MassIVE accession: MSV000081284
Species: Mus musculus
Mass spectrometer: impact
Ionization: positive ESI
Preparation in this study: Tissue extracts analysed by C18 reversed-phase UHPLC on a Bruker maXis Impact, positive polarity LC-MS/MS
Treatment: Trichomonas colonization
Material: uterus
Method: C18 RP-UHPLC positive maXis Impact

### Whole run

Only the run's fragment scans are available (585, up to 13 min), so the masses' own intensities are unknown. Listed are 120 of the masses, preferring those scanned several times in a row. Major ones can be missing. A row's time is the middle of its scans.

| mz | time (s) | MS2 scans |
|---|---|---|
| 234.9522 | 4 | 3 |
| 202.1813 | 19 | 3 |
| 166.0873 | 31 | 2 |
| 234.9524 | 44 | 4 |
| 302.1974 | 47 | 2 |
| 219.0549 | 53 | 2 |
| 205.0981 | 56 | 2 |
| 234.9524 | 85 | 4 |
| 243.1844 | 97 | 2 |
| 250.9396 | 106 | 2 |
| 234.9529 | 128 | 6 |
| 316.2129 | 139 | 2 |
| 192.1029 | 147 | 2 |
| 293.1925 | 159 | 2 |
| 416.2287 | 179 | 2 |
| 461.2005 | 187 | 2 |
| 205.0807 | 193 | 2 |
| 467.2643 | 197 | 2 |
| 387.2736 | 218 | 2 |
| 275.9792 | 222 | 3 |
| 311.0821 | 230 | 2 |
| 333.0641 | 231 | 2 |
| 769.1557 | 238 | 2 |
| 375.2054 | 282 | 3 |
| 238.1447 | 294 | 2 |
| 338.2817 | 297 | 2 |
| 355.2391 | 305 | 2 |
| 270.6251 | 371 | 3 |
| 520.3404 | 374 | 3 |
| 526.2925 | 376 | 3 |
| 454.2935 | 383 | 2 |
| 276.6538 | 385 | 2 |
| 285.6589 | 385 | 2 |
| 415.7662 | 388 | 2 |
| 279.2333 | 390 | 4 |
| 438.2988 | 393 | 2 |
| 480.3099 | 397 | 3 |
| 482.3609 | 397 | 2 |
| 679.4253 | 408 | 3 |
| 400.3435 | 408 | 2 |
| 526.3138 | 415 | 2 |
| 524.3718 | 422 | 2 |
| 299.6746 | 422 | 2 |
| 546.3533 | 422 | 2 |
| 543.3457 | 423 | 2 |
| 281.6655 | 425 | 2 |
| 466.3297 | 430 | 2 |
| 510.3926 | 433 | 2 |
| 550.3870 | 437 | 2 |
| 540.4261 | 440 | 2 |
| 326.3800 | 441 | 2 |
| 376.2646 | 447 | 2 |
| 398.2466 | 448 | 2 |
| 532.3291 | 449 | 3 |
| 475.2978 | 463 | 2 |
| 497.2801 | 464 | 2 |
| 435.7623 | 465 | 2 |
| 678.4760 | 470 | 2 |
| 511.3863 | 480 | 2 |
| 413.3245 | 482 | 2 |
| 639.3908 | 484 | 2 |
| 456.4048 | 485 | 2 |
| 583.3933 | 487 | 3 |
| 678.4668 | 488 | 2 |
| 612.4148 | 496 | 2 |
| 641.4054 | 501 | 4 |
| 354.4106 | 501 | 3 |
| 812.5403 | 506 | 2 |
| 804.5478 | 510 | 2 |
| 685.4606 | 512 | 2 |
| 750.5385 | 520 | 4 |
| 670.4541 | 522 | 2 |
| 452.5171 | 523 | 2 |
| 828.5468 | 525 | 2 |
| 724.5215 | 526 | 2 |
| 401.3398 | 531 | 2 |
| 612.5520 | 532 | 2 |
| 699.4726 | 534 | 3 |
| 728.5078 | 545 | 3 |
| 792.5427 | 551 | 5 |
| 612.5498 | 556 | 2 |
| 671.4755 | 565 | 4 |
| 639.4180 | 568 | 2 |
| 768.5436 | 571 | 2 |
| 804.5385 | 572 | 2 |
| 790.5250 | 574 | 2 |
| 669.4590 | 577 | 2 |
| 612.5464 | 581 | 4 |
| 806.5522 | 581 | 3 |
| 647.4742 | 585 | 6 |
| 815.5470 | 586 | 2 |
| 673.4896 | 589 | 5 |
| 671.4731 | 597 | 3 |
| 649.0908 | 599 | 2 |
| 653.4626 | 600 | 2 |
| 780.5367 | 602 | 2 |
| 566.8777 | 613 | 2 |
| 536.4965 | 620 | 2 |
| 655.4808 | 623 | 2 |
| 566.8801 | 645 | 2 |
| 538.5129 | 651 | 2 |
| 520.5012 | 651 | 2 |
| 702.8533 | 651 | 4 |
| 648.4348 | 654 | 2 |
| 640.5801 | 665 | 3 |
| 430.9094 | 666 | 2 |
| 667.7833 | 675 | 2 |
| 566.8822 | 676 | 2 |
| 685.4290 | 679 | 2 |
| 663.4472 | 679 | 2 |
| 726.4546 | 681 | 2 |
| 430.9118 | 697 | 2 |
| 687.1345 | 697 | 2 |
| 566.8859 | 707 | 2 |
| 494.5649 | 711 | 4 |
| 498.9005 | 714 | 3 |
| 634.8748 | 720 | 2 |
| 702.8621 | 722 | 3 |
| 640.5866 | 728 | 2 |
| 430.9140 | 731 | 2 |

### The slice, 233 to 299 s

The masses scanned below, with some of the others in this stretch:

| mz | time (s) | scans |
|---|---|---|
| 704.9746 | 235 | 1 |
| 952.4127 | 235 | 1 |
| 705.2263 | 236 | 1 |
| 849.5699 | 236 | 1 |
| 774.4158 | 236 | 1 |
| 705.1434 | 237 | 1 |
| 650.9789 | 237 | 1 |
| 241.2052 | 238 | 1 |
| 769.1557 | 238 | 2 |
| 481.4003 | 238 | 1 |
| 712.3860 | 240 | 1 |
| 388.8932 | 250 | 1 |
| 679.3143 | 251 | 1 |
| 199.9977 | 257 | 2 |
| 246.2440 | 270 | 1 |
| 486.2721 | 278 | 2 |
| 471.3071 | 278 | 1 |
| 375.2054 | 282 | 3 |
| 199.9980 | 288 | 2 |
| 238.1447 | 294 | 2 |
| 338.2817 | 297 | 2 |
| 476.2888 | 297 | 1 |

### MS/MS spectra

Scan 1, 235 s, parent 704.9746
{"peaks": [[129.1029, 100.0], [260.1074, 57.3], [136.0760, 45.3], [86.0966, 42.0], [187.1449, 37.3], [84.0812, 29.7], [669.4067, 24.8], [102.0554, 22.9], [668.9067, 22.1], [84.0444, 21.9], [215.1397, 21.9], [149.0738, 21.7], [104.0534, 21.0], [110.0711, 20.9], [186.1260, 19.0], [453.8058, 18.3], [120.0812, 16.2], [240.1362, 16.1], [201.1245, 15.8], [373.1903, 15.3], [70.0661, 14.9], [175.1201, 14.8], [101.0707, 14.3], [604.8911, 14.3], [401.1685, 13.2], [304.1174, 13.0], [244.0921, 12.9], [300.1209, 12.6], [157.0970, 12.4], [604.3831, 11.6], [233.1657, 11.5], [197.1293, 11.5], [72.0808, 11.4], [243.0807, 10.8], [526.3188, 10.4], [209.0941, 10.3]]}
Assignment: Low-mass fragments fit 120.0812 C8H10N+, 102.0554 C4H8NO2+, 101.0707 C4H9N2O+, 86.0966 C5H12N+, 84.0812 C5H10N+, 84.0444 C4H6NO+, 72.0808 C4H10N+, 70.0661 C4H8N+. Possible markers: 120.0812 (phenylalanine immonium), 86.0966 (leucine or isoleucine immonium), 84.0812 (lysine or pipecolate immonium).

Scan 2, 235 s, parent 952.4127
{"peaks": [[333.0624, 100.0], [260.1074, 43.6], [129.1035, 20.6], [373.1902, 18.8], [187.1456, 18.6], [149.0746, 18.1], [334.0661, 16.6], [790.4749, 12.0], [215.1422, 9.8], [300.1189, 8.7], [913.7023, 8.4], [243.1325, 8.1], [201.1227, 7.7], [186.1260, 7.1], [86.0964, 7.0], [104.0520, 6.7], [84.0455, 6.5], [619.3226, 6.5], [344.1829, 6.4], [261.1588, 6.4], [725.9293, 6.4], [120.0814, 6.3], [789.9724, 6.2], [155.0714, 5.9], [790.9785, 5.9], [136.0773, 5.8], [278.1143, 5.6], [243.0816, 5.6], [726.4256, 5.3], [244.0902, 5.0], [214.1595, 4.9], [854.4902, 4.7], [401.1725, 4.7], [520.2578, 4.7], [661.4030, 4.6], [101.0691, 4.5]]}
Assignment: Low-mass fragments fit 155.0714 C8H11O3+, 136.0773 C8H10NO+, 129.1035 C6H13N2O+, 120.0814 C8H10N+, 86.0964 C5H12N+, 84.0455 C4H6NO+.

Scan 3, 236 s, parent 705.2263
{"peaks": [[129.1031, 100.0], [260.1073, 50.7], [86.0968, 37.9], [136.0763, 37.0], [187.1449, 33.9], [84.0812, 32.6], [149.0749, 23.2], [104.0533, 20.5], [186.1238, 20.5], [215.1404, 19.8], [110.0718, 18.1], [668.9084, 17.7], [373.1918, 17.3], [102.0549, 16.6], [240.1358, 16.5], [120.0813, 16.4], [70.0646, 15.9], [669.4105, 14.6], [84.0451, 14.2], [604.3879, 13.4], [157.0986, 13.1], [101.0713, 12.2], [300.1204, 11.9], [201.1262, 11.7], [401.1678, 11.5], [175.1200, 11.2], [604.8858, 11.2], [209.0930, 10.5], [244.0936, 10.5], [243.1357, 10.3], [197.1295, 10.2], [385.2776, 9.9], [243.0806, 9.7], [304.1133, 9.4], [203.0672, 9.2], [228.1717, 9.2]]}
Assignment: Low-mass fragments fit 120.0813 C8H10N+, 102.0549 C4H8NO2+, 101.0713 C4H9N2O+, 86.0968 C5H12N+, 84.0812 C5H10N+, 84.0451 C4H6NO+, 70.0646 C4H8N+. Possible markers: 120.0813 (phenylalanine immonium), 86.0968 (leucine or isoleucine immonium), 84.0812 (lysine or pipecolate immonium).

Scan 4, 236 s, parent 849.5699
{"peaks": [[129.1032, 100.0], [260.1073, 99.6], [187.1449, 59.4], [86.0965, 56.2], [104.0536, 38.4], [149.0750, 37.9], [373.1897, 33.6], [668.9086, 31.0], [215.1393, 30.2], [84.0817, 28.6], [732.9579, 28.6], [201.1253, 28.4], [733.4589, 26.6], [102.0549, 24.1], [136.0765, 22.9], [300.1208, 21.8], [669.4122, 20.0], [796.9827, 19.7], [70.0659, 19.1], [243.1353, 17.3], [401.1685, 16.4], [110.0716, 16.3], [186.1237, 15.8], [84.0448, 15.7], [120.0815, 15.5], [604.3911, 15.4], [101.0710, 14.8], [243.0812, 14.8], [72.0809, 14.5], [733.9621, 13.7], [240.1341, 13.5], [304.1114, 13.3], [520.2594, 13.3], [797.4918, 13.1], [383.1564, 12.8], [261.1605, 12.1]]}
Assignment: Low-mass fragments fit 120.0815 C8H10N+, 102.0549 C4H8NO2+, 101.0710 C4H9N2O+, 86.0965 C5H12N+, 84.0817 C5H10N+, 84.0448 C4H6NO+, 72.0809 C4H10N+, 70.0659 C4H8N+. Possible markers: 120.0815 (phenylalanine immonium), 86.0965 (leucine or isoleucine immonium), 84.0817 (lysine or pipecolate immonium).

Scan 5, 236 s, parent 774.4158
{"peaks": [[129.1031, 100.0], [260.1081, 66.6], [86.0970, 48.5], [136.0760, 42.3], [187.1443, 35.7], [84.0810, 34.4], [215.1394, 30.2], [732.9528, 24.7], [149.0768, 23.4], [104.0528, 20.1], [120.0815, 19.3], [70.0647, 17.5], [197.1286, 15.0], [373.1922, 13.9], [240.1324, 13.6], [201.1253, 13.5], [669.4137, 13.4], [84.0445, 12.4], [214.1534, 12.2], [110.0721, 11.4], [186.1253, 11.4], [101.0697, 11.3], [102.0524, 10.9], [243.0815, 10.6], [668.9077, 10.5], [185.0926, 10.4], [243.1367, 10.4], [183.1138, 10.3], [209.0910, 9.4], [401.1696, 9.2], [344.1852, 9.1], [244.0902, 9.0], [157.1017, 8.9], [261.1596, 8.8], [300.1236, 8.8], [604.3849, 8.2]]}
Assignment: Low-mass fragments fit 157.1017 C12H13+, 120.0815 C8H10N+, 86.0970 C5H12N+, 84.0810 C5H10N+, 84.0445 C4H6NO+, 70.0647 C4H8N+. Possible markers: 120.0815 (phenylalanine immonium), 86.0970 (leucine or isoleucine immonium), 84.0810 (lysine or pipecolate immonium).

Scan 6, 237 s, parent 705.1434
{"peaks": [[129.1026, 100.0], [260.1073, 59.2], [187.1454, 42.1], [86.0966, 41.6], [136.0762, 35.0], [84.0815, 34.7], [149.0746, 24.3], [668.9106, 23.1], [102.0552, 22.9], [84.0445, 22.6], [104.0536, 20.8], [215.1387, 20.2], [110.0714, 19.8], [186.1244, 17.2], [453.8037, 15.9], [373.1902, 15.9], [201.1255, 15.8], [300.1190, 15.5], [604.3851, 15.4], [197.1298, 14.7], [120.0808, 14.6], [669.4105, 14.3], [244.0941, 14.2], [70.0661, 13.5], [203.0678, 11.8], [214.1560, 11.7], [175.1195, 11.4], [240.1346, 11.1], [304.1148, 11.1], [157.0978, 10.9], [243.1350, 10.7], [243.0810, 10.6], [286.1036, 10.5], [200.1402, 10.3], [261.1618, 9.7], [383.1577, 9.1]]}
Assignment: Low-mass fragments fit 120.0808 C8H10N+, 102.0552 C4H8NO2+, 86.0966 C5H12N+, 84.0815 C5H10N+, 84.0445 C4H6NO+, 70.0661 C4H8N+. Possible markers: 86.0966 (leucine or isoleucine immonium), 84.0815 (lysine or pipecolate immonium), 84.0445 (glutamate or glutamine fragment).

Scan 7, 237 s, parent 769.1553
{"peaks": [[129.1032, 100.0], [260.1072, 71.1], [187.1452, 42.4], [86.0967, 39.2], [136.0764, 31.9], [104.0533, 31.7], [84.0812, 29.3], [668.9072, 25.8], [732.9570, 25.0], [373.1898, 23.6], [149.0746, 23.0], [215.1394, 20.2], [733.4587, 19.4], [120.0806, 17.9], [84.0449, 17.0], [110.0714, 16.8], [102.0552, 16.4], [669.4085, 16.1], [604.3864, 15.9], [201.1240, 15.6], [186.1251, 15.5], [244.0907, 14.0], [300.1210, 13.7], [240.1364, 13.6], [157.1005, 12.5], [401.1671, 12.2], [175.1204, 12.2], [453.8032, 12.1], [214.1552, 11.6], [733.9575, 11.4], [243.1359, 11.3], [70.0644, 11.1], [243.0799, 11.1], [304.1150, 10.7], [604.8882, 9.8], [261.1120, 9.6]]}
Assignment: Low-mass fragments fit 102.0552 C4H8NO2+, 86.0967 C5H12N+, 84.0812 C5H10N+, 84.0449 C4H6NO+, 70.0644 C4H8N+. Possible markers: 86.0967 (leucine or isoleucine immonium), 84.0812 (lysine or pipecolate immonium), 84.0449 (glutamate or glutamine fragment).

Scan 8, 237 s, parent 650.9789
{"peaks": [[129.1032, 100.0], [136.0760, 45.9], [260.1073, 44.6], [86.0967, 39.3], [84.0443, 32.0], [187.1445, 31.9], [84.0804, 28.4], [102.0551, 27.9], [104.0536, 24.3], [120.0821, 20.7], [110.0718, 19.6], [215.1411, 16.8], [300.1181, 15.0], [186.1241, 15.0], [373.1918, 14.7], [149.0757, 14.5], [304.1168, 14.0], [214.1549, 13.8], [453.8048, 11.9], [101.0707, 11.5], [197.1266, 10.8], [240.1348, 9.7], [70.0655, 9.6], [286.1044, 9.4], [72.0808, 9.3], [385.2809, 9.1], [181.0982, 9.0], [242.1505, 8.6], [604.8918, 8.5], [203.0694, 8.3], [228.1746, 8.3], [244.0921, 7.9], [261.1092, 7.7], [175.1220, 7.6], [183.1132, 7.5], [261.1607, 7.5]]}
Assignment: Low-mass fragments fit 129.1032 C6H13N2O+, 120.0821 C8H10N+, 102.0551 C4H8NO2+, 101.0707 C4H9N2O+, 86.0967 C5H12N+, 84.0804 C5H10N+, 84.0443 C4H6NO+, 72.0808 C4H10N+, 70.0655 C4H8N+. Possible markers: 120.0821 (phenylalanine immonium), 86.0967 (leucine or isoleucine immonium), 84.0804 (lysine or pipecolate immonium).

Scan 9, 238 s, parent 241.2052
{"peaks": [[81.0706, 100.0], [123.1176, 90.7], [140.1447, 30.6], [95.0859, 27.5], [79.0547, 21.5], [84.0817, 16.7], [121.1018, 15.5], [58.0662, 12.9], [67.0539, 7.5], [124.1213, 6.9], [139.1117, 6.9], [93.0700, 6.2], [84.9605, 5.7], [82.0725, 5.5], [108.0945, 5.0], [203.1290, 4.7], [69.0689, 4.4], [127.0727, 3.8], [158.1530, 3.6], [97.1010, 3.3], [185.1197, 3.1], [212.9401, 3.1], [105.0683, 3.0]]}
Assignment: Low-mass fragments fit 140.1447 C9H18N+, 84.0817 C5H10N+, 58.0662 C3H8N+. Possible markers: 84.0817 (lysine or pipecolate immonium).

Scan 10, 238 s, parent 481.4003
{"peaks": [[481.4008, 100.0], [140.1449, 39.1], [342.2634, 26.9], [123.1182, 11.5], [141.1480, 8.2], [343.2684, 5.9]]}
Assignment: Tentatively Bis(2,2,6,6-tetramethyl-4-piperidyl)sebacate, CC1(C)CC(OC(=O)CCCCCCCCC(=O)OC2CC(C)(C)NC(C)(C)C2)CC(C)(C)N1 (C28H52N2O4, [M+H]+). (p = 0.66). Likely class: Fatty Acyls.
Peak assignments: 481.4008 C28H53N2O4+ (precursor); 342.2634 C19H36NO4+; 140.1449 C9H18N+; 123.1182 C9H15+
Possible structures for C28H52N2O4 [M+H]+ (probability): Bis(2,2,6,6-tetramethyl-4-piperidyl)sebacate, CC1(C)CC(OC(=O)CCCCCCCCC(=O)OC2CC(C)(C)NC(C)(C)C2)CC(C)(C)N1 0.66; CCCCCCCC(C(=O)OC1CC(C)(C)NC(C)(C)C1)C(=O)OC1CC(C)(C)NC(C)(C)C1 0.04; not listed 0.30

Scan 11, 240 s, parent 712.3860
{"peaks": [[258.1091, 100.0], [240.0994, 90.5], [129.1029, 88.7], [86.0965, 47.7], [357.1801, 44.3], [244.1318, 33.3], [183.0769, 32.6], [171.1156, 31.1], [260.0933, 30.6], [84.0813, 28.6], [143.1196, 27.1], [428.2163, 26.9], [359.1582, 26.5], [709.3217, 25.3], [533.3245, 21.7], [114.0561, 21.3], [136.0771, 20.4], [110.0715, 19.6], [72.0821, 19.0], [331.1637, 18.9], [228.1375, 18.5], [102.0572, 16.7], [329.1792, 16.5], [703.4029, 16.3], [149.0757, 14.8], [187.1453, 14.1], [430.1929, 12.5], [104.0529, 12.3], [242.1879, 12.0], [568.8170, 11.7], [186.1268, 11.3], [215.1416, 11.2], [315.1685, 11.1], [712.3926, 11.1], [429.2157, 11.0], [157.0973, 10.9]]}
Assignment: Low-mass fragments fit 143.1196 C7H15N2O+, 136.0771 C8H10NO+, 114.0561 C5H8NO2+, 86.0965 C5H12N+, 84.0813 C5H10N+, 72.0821 C4H10N+. Possible markers: 136.0771 (tyrosine immonium), 86.0965 (leucine or isoleucine immonium), 84.0813 (lysine or pipecolate immonium).

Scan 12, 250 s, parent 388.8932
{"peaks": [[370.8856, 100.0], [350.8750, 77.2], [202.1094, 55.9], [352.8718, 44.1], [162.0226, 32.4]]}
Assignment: Reads as inorganic or metal-containing ion. A better scan would help confirm this. (p = 0.77)

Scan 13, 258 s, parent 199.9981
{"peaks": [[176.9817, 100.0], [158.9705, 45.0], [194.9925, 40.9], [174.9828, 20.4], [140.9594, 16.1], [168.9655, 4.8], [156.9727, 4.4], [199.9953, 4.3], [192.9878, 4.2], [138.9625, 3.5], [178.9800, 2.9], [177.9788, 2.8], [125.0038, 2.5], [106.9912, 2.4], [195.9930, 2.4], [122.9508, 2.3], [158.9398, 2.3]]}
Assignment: Reads as inorganic or metal-containing ion. (p = 0.80)

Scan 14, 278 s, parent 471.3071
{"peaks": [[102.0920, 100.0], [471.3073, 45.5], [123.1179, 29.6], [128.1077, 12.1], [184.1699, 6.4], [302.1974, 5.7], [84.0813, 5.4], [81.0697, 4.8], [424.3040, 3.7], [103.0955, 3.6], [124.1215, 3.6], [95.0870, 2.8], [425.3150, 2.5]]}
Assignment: Likely formula C24H42N2O7 ([M+H]+, ion C24H43N2O7+). (p = 0.80).
Peak assignments: 471.3073 C24H43N2O7+ (precursor); 302.1974 C15H28NO5+; 184.1699 C11H22NO+; 128.1077 C7H14NO+; 123.1179 C9H15+; 102.0920 C5H12NO+; 84.0813 C5H10N+; 81.0697 C6H9+

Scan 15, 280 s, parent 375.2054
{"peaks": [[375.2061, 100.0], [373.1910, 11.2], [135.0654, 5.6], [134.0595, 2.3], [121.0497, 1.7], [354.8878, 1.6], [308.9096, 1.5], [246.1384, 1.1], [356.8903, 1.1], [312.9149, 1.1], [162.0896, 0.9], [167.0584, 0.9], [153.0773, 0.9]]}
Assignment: Tentative composition C24H27N2O2+. A better scan would help confirm this.

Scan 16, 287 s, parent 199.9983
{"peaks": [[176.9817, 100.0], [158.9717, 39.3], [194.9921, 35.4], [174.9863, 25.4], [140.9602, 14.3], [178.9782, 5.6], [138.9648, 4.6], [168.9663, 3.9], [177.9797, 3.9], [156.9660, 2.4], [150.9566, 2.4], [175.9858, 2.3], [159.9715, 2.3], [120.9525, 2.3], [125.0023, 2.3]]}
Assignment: Reads as inorganic or metal-containing ion. (p = 0.80)

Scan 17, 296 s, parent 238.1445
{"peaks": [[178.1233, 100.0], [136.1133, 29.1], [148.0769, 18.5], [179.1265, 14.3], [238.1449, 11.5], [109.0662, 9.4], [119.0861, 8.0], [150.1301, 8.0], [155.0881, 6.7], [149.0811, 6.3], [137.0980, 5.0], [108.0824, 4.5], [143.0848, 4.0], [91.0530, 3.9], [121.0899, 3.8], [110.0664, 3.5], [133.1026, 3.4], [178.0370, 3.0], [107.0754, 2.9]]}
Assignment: Likely formula C13H19NO3 ([M+H]+, ion C13H20NO3+). (p = 0.84).
Peak assignments: 238.1449 C13H20NO3+ (precursor); 178.1233 C11H16NO+ (loss of C2H4O2); 148.0769 C9H10NO+ (loss of C4H10O2); 136.1133 C9H14N+; 119.0861 C9H11+; 109.0662 C7H9O+; 108.0824 C7H10N+

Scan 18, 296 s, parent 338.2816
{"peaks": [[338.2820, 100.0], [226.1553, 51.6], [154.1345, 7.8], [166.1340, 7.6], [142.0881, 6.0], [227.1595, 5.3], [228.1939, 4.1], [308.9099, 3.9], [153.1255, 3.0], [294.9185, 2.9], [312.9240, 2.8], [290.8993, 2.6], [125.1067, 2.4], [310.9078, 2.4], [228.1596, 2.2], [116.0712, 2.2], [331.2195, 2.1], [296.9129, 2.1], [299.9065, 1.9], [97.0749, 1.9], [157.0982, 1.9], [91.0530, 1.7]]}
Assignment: Formula candidates: C19H36N3O2+, score 0.18.

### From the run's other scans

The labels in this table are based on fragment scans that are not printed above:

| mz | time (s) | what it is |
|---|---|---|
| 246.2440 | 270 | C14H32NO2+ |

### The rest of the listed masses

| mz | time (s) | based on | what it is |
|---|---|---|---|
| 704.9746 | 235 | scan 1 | not assigned |
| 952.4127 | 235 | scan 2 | not assigned |
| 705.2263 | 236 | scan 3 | not assigned |
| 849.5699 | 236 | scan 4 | not assigned |
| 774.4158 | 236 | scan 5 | not assigned |
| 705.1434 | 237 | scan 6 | not assigned |
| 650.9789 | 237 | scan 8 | not assigned |
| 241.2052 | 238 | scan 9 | not assigned |
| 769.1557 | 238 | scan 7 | not assigned |
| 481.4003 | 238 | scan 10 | tentatively Bis(2,2,6,6-tetramethyl-4-piperidyl)sebacate, C28H52N2O4 [M+H]+, usually a lab contaminant |
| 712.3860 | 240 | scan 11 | not assigned |
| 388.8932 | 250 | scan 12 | probably an inorganic or metal-containing ion |
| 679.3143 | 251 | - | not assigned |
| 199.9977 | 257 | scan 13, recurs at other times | probably an inorganic or metal-containing ion (perhaps background, or a peak's tail) |
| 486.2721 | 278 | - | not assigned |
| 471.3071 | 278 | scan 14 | probably C24H42N2O7 [M+H]+ |
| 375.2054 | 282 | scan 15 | tentatively C24H27N2O2+ |
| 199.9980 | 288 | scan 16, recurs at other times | probably an inorganic or metal-containing ion (perhaps background, or a peak's tail) |
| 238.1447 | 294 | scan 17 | probably C13H19NO3 [M+H]+ |
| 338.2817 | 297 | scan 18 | not assigned |
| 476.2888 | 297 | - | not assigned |